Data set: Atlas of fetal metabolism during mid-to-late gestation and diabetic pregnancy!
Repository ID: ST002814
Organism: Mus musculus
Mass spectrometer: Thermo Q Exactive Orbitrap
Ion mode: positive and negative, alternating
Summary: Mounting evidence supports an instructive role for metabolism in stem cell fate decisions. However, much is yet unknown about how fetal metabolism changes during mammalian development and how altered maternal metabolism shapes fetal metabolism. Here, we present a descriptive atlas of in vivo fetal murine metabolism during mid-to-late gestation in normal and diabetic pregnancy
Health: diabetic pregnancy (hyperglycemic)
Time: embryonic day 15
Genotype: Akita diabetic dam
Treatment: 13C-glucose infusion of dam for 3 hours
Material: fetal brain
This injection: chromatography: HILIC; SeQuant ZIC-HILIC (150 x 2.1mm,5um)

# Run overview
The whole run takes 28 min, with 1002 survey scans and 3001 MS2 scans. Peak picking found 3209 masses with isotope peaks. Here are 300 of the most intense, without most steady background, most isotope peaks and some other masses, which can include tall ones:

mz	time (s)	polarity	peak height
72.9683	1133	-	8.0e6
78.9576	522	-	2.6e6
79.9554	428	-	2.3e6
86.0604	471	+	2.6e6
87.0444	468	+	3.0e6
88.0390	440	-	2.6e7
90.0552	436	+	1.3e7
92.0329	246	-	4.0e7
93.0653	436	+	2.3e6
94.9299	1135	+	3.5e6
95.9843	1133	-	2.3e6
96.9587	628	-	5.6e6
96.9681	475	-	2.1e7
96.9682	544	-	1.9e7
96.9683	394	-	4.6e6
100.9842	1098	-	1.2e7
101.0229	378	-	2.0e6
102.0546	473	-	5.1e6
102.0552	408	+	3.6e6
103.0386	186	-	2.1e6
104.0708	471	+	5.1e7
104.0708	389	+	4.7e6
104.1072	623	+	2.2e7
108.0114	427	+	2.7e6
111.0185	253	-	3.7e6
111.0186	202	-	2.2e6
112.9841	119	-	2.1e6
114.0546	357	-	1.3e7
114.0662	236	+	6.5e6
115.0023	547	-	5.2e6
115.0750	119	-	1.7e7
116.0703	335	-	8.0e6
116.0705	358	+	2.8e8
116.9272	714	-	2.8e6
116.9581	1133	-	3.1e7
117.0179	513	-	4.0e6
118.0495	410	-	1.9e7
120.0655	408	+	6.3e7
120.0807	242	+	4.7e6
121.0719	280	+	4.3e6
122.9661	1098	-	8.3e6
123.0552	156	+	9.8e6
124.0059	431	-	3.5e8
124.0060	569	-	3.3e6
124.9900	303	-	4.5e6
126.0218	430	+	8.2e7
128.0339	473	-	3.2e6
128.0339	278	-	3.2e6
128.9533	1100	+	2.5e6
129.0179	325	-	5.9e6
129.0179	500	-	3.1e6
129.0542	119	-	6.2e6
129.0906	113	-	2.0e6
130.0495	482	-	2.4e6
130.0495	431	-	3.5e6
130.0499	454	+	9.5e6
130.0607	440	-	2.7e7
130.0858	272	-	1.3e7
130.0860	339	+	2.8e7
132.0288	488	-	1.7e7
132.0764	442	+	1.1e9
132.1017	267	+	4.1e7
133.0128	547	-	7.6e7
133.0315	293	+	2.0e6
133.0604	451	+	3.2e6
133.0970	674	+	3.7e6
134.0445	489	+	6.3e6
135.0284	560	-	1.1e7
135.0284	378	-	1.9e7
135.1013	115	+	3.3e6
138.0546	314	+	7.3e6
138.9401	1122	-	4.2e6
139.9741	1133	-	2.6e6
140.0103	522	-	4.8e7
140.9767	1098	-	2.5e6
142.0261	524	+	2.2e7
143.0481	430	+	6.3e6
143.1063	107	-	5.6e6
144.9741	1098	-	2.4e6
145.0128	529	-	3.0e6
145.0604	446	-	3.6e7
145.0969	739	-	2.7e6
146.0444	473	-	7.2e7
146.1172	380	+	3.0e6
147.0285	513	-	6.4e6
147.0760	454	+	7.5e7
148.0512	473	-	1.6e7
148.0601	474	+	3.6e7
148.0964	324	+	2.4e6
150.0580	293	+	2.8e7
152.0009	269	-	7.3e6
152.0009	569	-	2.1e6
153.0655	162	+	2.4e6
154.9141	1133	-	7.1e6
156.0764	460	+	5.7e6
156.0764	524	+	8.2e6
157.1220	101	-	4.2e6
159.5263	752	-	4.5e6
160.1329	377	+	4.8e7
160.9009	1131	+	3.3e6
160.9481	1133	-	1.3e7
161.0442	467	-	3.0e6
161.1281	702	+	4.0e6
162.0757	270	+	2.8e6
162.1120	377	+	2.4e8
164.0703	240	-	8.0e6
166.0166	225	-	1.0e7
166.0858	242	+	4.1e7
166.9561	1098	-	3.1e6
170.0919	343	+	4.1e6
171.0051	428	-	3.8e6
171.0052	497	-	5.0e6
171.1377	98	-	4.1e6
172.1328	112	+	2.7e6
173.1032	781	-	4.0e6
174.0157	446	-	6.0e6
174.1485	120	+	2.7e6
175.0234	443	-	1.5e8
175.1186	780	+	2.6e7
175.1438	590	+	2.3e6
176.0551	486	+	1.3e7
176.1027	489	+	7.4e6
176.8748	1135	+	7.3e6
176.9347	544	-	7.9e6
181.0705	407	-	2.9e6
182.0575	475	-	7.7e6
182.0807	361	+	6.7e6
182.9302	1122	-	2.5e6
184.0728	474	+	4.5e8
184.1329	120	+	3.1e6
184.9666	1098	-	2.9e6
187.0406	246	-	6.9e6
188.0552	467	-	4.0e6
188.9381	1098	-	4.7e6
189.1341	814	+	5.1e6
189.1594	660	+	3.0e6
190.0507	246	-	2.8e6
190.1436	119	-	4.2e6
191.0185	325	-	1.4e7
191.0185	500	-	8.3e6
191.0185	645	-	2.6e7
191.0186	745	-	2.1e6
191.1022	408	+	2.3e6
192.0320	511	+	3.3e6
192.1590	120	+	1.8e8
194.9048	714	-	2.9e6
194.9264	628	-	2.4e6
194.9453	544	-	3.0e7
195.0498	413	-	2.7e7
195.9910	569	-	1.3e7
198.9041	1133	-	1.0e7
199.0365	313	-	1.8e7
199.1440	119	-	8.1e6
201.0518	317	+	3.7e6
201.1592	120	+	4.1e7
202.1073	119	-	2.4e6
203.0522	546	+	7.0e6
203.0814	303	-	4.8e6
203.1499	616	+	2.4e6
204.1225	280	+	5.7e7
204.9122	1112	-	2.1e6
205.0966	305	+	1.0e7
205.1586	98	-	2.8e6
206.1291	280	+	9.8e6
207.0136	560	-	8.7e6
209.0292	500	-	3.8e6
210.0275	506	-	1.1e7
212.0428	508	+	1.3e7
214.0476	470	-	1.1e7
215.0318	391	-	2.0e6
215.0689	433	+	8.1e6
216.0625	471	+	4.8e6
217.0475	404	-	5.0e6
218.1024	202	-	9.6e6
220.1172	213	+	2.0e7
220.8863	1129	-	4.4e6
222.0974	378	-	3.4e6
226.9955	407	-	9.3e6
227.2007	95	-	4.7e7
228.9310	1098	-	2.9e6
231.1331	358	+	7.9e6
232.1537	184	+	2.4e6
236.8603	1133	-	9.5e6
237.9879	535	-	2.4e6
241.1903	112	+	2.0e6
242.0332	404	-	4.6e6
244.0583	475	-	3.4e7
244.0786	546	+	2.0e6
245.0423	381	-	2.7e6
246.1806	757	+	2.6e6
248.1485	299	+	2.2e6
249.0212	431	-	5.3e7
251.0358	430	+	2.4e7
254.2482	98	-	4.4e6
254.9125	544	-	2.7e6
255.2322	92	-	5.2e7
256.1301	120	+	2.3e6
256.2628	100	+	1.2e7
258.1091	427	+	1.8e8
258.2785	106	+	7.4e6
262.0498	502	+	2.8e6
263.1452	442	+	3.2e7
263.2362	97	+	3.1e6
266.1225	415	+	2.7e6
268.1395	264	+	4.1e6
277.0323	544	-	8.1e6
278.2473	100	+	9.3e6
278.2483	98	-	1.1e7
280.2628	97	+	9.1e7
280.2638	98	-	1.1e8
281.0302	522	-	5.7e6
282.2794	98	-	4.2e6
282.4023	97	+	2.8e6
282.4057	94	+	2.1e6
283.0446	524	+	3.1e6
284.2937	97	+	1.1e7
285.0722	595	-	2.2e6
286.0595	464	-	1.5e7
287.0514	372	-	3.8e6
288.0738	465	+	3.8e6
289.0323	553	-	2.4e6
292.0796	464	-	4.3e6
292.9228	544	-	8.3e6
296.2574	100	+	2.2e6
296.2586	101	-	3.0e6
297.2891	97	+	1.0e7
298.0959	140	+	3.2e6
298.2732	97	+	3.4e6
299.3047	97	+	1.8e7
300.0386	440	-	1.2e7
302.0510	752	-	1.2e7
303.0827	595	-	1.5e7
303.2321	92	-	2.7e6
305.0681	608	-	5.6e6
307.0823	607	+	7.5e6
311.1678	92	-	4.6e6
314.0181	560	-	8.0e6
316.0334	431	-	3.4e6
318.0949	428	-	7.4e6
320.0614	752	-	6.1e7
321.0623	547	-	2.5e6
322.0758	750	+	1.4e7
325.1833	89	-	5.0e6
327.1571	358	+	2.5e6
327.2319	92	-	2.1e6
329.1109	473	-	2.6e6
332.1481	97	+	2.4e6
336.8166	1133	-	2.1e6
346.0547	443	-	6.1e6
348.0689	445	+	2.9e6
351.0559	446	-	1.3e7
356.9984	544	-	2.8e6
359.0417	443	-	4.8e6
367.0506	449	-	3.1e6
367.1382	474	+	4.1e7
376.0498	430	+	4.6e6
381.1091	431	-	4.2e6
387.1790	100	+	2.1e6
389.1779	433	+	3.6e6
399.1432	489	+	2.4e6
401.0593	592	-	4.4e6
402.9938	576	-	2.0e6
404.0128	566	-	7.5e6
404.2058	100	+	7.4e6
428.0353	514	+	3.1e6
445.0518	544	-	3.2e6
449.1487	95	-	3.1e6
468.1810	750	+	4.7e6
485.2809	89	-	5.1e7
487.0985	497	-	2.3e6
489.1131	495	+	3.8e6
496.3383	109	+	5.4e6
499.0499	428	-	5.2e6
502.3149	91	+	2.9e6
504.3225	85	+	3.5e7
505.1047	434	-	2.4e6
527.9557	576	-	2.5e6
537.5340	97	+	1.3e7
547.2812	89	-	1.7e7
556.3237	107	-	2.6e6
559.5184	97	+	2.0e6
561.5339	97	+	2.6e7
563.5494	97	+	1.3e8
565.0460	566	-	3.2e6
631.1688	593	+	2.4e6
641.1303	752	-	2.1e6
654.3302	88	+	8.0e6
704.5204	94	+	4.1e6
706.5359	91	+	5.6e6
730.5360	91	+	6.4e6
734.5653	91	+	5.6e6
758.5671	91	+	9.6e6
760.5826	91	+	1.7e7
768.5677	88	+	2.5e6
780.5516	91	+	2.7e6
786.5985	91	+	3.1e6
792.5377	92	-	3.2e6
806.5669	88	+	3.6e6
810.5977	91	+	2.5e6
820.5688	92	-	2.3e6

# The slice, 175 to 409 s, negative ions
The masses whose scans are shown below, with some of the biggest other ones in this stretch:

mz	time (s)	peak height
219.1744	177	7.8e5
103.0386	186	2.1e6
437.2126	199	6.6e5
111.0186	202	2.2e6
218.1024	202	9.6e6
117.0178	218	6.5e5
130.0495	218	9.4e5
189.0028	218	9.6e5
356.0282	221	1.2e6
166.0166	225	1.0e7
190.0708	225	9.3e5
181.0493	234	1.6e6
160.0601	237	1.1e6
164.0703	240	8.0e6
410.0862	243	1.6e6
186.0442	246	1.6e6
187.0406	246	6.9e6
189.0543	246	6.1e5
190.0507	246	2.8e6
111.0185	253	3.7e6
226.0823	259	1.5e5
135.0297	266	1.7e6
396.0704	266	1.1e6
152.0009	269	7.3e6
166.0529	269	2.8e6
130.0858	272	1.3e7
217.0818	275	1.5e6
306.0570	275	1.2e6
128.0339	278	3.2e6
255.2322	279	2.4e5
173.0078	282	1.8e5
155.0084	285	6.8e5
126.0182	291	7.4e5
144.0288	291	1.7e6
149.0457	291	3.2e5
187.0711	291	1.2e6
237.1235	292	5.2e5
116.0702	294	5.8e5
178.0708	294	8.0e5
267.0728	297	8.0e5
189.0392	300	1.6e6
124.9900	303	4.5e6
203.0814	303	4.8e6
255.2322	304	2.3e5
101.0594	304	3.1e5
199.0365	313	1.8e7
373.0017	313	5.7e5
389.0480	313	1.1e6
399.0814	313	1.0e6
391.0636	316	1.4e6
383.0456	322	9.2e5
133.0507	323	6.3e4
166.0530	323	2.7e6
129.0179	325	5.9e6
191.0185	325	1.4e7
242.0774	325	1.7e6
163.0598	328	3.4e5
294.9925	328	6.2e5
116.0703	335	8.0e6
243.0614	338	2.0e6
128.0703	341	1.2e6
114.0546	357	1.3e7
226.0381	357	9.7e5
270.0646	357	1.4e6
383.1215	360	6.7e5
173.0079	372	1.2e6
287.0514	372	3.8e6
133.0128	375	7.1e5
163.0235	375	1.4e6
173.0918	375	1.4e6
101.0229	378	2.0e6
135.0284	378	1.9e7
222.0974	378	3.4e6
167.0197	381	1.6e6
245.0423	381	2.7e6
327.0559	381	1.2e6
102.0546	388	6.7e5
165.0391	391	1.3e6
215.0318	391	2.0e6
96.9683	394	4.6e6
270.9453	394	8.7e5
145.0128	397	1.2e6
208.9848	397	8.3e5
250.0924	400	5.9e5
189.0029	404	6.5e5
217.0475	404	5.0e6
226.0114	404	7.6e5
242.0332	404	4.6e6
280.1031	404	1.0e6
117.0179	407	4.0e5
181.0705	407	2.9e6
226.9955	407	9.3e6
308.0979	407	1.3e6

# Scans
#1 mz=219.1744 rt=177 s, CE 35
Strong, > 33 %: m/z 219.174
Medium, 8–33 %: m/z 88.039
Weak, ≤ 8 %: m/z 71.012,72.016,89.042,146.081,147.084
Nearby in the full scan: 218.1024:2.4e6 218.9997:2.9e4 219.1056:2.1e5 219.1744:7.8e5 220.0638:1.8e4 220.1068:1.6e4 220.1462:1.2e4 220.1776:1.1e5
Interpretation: Ion formula probably C15H23O-. This spectrum alone may not be enough to confirm it.

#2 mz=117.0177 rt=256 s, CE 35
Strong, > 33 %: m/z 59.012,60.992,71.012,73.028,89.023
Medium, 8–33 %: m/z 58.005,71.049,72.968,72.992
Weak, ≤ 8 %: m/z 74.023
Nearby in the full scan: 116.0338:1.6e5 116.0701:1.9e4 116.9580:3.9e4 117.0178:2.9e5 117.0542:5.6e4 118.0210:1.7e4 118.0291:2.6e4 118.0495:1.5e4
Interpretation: Mass differences fit CO to 89.023, CO2 to 73.028, CH2O2 to 71.012. No confident formula. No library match.

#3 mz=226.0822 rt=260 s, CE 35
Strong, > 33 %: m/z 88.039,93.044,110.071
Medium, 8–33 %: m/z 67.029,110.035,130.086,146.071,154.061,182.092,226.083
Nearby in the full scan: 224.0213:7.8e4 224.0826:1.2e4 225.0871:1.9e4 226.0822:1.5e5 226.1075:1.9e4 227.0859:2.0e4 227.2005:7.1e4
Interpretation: C9H12N3O4-; most likely C9H13N3O4 as [M-H]-. No structure assigned.

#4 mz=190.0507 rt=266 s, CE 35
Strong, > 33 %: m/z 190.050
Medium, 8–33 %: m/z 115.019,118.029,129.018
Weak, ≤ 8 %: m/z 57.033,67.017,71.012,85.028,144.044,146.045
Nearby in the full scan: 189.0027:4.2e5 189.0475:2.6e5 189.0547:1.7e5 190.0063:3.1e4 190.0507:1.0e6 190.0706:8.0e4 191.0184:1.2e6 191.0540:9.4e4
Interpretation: Ion formula probably C10H8NO3-.
Peak assignments: 190.050 = C10H8NO3- precursor | 118.029 = C7H4NO- (loss of C3H4O2)

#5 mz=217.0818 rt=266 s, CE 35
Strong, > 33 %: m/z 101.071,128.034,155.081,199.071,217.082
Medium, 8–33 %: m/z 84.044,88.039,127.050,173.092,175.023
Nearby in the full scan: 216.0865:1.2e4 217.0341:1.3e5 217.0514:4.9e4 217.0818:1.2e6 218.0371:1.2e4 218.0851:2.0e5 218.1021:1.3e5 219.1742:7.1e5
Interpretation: Mass differences fit H2O to 199.071, CO2 to 173.092, C5H7NO3 to 88.039. No confident formula. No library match.

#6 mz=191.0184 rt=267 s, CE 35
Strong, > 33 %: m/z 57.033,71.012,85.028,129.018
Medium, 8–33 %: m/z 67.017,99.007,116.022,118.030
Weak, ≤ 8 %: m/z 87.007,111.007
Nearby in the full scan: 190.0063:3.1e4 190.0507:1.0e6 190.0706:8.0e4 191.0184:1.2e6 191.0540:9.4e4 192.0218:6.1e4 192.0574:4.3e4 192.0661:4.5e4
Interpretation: The ion is C6H7O7-. Much of the strong signal is not assigned to this ion.

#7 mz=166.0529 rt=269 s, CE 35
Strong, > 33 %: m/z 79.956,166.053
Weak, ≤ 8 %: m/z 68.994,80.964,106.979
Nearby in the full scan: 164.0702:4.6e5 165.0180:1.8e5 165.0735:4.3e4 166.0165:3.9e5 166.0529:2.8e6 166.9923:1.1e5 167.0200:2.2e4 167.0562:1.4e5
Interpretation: Likely inorganic or metal-containing ion. This scan alone may not settle the call.

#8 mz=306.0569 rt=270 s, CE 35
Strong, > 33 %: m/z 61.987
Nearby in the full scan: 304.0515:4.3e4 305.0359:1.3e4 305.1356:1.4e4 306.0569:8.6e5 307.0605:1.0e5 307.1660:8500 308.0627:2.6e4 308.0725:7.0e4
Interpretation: Likely inorganic or metal-containing ion. This scan alone may not settle the call.

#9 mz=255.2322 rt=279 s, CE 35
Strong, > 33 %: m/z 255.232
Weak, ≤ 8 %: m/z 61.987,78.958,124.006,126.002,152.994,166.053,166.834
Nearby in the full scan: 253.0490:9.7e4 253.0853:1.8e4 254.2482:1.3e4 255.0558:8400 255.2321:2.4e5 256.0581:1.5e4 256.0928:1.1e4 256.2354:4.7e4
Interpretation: Ion formula probably C16H31O2-.

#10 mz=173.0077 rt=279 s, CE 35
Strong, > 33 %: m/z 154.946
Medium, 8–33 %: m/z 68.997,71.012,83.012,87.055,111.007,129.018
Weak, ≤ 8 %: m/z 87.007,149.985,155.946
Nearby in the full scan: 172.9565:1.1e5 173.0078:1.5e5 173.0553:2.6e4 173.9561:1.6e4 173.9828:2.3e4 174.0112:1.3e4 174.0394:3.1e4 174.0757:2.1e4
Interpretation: Ion formula probably C6H5O6-. This spectrum alone may not be enough to confirm it. Much of the strong signal is not assigned to this ion. The spectrum may be mixed.

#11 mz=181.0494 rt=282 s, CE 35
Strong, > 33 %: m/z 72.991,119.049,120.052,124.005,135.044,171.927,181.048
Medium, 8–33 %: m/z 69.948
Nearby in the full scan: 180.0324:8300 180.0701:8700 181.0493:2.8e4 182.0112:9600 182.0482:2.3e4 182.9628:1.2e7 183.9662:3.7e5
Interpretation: Ion formula probably C9H9O4-.

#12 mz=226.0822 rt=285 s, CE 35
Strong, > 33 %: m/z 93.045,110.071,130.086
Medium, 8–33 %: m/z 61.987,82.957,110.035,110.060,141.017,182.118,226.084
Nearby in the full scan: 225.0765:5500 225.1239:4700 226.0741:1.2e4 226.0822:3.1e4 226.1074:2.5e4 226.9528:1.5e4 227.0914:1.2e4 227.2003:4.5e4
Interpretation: Ion formula probably C9H12N3O4-. This scan alone may not settle the call. The spectrum may be mixed.

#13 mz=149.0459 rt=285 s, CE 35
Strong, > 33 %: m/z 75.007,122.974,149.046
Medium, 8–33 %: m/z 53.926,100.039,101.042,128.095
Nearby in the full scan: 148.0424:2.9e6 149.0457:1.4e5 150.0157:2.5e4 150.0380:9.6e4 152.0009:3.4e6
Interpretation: Ion formula probably C5H9O5-. This scan alone may not settle the call.

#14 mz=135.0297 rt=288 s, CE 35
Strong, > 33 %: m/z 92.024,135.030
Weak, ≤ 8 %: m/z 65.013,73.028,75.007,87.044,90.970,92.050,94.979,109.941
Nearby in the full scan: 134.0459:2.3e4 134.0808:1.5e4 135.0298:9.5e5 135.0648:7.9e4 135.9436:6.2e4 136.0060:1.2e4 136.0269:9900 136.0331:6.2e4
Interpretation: Ion formula probably C4H7O5-. Another ion of the same compound would help confirm this.

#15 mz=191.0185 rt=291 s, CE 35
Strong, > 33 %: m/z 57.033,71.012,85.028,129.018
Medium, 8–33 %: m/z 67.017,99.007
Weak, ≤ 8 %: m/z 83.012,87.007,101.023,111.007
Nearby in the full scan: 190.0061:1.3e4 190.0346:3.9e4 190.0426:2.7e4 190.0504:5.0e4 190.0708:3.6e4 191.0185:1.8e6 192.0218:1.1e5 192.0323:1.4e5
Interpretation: The ion is C6H7O7-.

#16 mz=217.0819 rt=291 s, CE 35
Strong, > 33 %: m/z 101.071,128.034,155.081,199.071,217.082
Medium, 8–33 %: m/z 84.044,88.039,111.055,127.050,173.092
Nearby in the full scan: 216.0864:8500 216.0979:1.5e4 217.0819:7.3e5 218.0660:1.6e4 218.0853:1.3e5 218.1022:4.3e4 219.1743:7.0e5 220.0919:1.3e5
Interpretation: Mass differences fit H2O to 199.071, CO2 to 173.092, C5H7NO3 to 88.039. No confident formula. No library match.

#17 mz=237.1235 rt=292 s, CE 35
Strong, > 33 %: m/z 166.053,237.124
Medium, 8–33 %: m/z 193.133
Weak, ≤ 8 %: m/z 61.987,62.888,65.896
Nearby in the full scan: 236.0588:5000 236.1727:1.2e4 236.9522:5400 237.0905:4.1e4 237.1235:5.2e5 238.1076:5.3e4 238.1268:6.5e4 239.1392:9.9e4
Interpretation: Ion formula probably C12H17N2O3-. This scan alone may not settle the call.

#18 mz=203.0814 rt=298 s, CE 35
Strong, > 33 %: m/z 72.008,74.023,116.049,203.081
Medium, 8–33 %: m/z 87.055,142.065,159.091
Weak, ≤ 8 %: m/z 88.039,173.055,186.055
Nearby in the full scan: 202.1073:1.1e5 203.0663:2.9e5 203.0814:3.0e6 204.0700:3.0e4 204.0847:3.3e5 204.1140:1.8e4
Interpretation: Ion formula probably C11H11N2O2-. This spectrum alone may not be enough to confirm it.

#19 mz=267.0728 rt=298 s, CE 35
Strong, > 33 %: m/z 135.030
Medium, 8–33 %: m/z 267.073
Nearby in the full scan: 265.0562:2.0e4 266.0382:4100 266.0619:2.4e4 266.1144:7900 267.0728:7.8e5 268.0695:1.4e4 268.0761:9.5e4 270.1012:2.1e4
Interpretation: C10H11N4O5-; most likely C10H12N4O5 as [M-H]-. No structure assigned. This scan alone may not settle the call.
Peak assignments: 267.073 = C10H11N4O5- precursor | 135.030 = C4H7O5-
Possible structures for C10H12N4O5 [M-H]- (probability): 29% Inosine, O=c1nc[nH]c2c1ncn2C1OC(CO)C(O)C1O | 11% Allopurinol riboside, OCC1OC(n2ncc3c(O)ncnc32)C(O)C1O | 60% none of these

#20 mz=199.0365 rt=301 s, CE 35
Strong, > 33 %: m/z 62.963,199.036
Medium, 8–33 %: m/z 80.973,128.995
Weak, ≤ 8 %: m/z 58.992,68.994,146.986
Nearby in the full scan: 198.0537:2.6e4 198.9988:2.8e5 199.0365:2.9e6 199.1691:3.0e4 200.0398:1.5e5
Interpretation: Ion formula probably C5H12O6P-.

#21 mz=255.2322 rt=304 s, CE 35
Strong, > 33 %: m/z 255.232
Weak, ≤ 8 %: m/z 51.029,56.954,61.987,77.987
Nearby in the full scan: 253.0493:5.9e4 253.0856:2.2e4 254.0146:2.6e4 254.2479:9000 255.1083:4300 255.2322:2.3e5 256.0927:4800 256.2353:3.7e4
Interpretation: The ion is C16H31O2-.

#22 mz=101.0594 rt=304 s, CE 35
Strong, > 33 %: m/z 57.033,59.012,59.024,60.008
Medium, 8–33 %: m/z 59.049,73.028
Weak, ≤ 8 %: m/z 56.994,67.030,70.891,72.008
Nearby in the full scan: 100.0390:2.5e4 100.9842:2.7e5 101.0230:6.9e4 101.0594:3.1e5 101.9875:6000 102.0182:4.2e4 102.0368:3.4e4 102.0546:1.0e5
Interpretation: Mass differences fit C3H6 to 59.012. No confident formula. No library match. The spectrum may be mixed.

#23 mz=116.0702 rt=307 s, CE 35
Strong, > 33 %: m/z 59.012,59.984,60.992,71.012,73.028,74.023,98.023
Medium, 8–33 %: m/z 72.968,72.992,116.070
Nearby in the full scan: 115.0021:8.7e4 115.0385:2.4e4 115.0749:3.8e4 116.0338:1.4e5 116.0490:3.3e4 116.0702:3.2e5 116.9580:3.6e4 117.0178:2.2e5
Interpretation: Mass differences fit C3H6 to 74.023, C2H7N to 71.012. No confident formula. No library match.

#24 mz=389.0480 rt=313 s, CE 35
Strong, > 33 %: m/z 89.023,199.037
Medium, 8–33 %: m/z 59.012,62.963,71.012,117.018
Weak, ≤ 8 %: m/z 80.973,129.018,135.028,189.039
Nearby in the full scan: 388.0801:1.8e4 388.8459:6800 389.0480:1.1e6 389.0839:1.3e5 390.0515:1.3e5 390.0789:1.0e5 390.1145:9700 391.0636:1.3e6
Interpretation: Tentative formulas, best first: C12H14N4O9P-, score 0.11. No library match.

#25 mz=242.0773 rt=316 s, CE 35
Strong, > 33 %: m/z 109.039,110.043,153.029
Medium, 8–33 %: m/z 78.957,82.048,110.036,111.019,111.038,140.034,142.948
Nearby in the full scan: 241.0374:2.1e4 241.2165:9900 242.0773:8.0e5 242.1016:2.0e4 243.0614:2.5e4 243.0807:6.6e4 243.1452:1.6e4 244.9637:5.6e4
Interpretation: C9H12N3O5-; most likely C9H13N3O5 as [M-H]-. No structure assigned.

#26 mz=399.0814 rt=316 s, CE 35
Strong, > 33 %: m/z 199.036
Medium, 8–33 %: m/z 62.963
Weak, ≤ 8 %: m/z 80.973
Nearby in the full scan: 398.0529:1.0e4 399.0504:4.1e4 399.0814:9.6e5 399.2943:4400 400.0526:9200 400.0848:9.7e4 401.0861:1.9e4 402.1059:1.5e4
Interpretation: The ion at 199.036 would be the monomer if this is a proton-bound dimer. Tentative formulas, best first: C11H19N4O10S-, score 0.20. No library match.

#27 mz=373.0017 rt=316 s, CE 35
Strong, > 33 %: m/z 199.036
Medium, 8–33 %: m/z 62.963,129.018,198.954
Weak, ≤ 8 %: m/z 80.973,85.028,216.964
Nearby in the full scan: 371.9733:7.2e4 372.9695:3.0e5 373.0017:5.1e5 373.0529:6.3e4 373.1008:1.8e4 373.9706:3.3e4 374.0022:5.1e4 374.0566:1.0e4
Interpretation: No confident formula. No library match.

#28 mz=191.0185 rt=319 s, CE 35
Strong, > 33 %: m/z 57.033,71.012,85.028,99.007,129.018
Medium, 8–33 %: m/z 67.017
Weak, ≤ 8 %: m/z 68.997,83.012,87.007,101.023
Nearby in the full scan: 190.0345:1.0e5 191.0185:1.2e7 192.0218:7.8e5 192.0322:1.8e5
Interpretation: The ion is C6H7O7-. Much of the strong signal is not assigned to this ion.

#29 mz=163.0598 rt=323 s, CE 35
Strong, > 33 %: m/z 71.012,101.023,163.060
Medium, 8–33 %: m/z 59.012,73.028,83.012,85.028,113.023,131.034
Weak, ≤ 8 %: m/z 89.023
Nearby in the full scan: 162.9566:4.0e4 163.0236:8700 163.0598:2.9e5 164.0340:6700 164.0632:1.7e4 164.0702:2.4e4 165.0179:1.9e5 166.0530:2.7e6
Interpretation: The ion is C6H11O5-.

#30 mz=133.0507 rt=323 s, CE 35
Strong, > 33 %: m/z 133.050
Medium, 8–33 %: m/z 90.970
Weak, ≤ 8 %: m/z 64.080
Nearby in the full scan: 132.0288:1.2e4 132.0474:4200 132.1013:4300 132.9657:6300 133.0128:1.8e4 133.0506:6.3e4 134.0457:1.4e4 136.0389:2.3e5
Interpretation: Ion formula probably C5H9O4-. This scan alone may not settle the call.

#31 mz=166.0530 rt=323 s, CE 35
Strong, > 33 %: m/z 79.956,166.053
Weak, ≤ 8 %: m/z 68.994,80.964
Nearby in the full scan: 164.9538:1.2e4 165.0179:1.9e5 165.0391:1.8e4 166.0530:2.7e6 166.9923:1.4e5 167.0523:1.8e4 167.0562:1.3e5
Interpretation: Likely inorganic or metal-containing ion. This scan alone may not settle the call.

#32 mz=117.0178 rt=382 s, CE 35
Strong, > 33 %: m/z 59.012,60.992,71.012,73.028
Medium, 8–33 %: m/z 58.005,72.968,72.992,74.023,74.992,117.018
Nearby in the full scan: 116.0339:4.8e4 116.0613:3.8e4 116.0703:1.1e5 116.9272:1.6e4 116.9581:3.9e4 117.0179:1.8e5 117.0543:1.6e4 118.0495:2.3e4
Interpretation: Mass differences fit CO2 to 73.028, CH2O2 to 71.012. No confident formula. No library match.

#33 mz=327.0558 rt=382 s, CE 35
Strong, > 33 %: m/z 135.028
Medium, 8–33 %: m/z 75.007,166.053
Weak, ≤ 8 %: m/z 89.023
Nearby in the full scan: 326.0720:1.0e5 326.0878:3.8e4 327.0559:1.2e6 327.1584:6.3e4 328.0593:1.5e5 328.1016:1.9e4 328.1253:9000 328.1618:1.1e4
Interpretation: Tentative formulas, best first: C11H11N4O8-, score 0.14. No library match.

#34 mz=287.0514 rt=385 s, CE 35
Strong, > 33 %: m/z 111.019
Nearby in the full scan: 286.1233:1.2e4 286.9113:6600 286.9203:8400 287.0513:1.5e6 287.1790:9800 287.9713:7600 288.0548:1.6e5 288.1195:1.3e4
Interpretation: Ion formula probably C10H11N2O8-.

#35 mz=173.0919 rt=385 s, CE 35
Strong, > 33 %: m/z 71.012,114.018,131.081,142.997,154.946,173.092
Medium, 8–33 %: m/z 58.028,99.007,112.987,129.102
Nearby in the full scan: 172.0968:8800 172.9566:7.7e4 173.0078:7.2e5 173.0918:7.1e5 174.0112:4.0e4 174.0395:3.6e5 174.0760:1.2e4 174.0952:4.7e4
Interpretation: The ion is C7H13N2O3-. This scan alone may not settle the call. The spectrum may be mixed.

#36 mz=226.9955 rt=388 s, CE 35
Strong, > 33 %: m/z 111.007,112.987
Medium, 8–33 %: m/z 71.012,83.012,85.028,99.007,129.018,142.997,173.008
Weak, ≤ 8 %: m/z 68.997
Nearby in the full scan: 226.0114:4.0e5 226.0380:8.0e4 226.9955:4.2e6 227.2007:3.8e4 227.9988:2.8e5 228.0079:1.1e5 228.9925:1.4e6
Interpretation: Ion formula probably C6H8ClO7-. Another ion of the same compound would help confirm this.

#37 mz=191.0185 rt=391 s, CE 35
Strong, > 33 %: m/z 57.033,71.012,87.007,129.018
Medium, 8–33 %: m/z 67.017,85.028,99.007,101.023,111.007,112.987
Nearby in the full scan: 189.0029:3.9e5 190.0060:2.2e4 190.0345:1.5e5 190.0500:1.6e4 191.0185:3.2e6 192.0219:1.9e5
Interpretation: The ion is C6H7O7-.

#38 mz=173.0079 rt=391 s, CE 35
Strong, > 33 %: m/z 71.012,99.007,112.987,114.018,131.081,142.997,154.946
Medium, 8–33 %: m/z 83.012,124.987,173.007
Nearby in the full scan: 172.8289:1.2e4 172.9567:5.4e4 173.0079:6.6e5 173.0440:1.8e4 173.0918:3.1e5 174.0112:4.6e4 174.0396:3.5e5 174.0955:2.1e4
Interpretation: The ion is C6H5O6-. This scan alone may not settle the call.

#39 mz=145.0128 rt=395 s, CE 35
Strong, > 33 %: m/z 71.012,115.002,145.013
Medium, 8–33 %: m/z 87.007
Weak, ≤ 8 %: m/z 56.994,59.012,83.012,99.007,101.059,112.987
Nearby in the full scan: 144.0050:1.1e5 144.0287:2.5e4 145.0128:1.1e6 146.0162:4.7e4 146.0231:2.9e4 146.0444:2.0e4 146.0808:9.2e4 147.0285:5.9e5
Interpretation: Mass differences fit CH2O to 115.002, C2H2O3 to 71.012. No confident formula. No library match.

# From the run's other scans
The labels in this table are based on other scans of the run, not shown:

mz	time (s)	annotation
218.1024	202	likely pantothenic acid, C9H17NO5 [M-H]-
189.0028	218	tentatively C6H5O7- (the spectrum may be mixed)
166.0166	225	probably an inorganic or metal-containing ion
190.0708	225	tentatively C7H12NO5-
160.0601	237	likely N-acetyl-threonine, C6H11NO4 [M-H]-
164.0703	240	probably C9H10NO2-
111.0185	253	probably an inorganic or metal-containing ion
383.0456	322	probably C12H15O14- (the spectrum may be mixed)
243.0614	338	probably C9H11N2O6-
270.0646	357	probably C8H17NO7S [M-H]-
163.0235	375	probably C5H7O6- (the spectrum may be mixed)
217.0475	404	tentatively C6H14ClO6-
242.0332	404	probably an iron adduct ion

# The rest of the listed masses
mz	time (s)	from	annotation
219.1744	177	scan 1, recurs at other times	tentatively C15H23O- (perhaps background, or a peak's tail)
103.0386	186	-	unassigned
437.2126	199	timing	probably [2M-H]- of the molecule that gives 218.1024 (likely pantothenic acid)
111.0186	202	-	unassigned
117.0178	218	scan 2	unassigned
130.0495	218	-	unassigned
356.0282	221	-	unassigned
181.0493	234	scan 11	tentatively C9H9O4-
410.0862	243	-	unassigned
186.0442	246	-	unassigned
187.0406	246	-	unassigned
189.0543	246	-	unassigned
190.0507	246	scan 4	tentatively C10H8NO3-
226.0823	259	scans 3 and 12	probably C9H13N3O4 [M-H]-
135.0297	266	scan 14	tentatively C4H7O5-
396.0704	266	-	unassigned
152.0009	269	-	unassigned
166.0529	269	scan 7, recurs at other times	probably an inorganic or metal-containing ion (perhaps background, or a peak's tail)
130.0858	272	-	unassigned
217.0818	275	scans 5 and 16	unassigned
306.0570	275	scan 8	probably an inorganic or metal-containing ion
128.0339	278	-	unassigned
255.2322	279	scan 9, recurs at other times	tentatively C16H31O2- (perhaps background, or a peak's tail)
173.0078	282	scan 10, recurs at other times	tentatively C6H5O6- (the spectrum may be mixed) (perhaps background, or a peak's tail)
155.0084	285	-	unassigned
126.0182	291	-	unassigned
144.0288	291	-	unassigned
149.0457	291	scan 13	tentatively C5H9O5-
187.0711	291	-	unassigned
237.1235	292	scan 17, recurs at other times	tentatively C12H17N2O3- (perhaps background, or a peak's tail)
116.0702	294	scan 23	unassigned
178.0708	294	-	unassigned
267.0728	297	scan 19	probably C10H12N4O5 [M-H]-
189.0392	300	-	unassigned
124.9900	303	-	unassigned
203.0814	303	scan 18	tentatively C11H11N2O2-
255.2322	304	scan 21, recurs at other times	probably C16H31O2- (perhaps background, or a peak's tail)
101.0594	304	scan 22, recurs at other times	unassigned (perhaps background, or a peak's tail)
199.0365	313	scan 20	tentatively C5H12O6P-
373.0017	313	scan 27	unassigned
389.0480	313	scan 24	unassigned
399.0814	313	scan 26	unassigned
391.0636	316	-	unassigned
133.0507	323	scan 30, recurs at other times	tentatively C5H9O4- (perhaps background, or a peak's tail)
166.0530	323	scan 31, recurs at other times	probably an inorganic or metal-containing ion (perhaps background, or a peak's tail)
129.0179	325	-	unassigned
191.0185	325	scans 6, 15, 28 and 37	probably C6H7O7- (the spectrum may be mixed)
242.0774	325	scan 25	probably C9H13N3O5 [M-H]-
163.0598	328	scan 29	probably C6H11O5-
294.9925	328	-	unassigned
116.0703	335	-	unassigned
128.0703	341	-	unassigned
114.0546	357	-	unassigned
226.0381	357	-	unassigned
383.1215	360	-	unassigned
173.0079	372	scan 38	probably C6H5O6-
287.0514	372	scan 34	tentatively C10H11N2O8-
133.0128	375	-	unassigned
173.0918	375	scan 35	probably C7H13N2O3- (the spectrum may be mixed)
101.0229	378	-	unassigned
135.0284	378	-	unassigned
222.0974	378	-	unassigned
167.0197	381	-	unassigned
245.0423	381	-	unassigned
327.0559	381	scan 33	unassigned
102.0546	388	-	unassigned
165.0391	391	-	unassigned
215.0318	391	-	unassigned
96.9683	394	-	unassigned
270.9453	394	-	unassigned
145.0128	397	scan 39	unassigned
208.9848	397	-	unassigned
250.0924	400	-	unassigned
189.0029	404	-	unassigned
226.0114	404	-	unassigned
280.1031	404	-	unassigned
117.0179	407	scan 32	unassigned
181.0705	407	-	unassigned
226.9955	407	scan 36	tentatively C6H8ClO7-
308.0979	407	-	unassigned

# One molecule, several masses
- At 202 s, 2 masses probably come from one molecule, likely pantothenic acid (C9H17NO5): 218.1024 [M-H]- and 437.2126 [2M-H]-.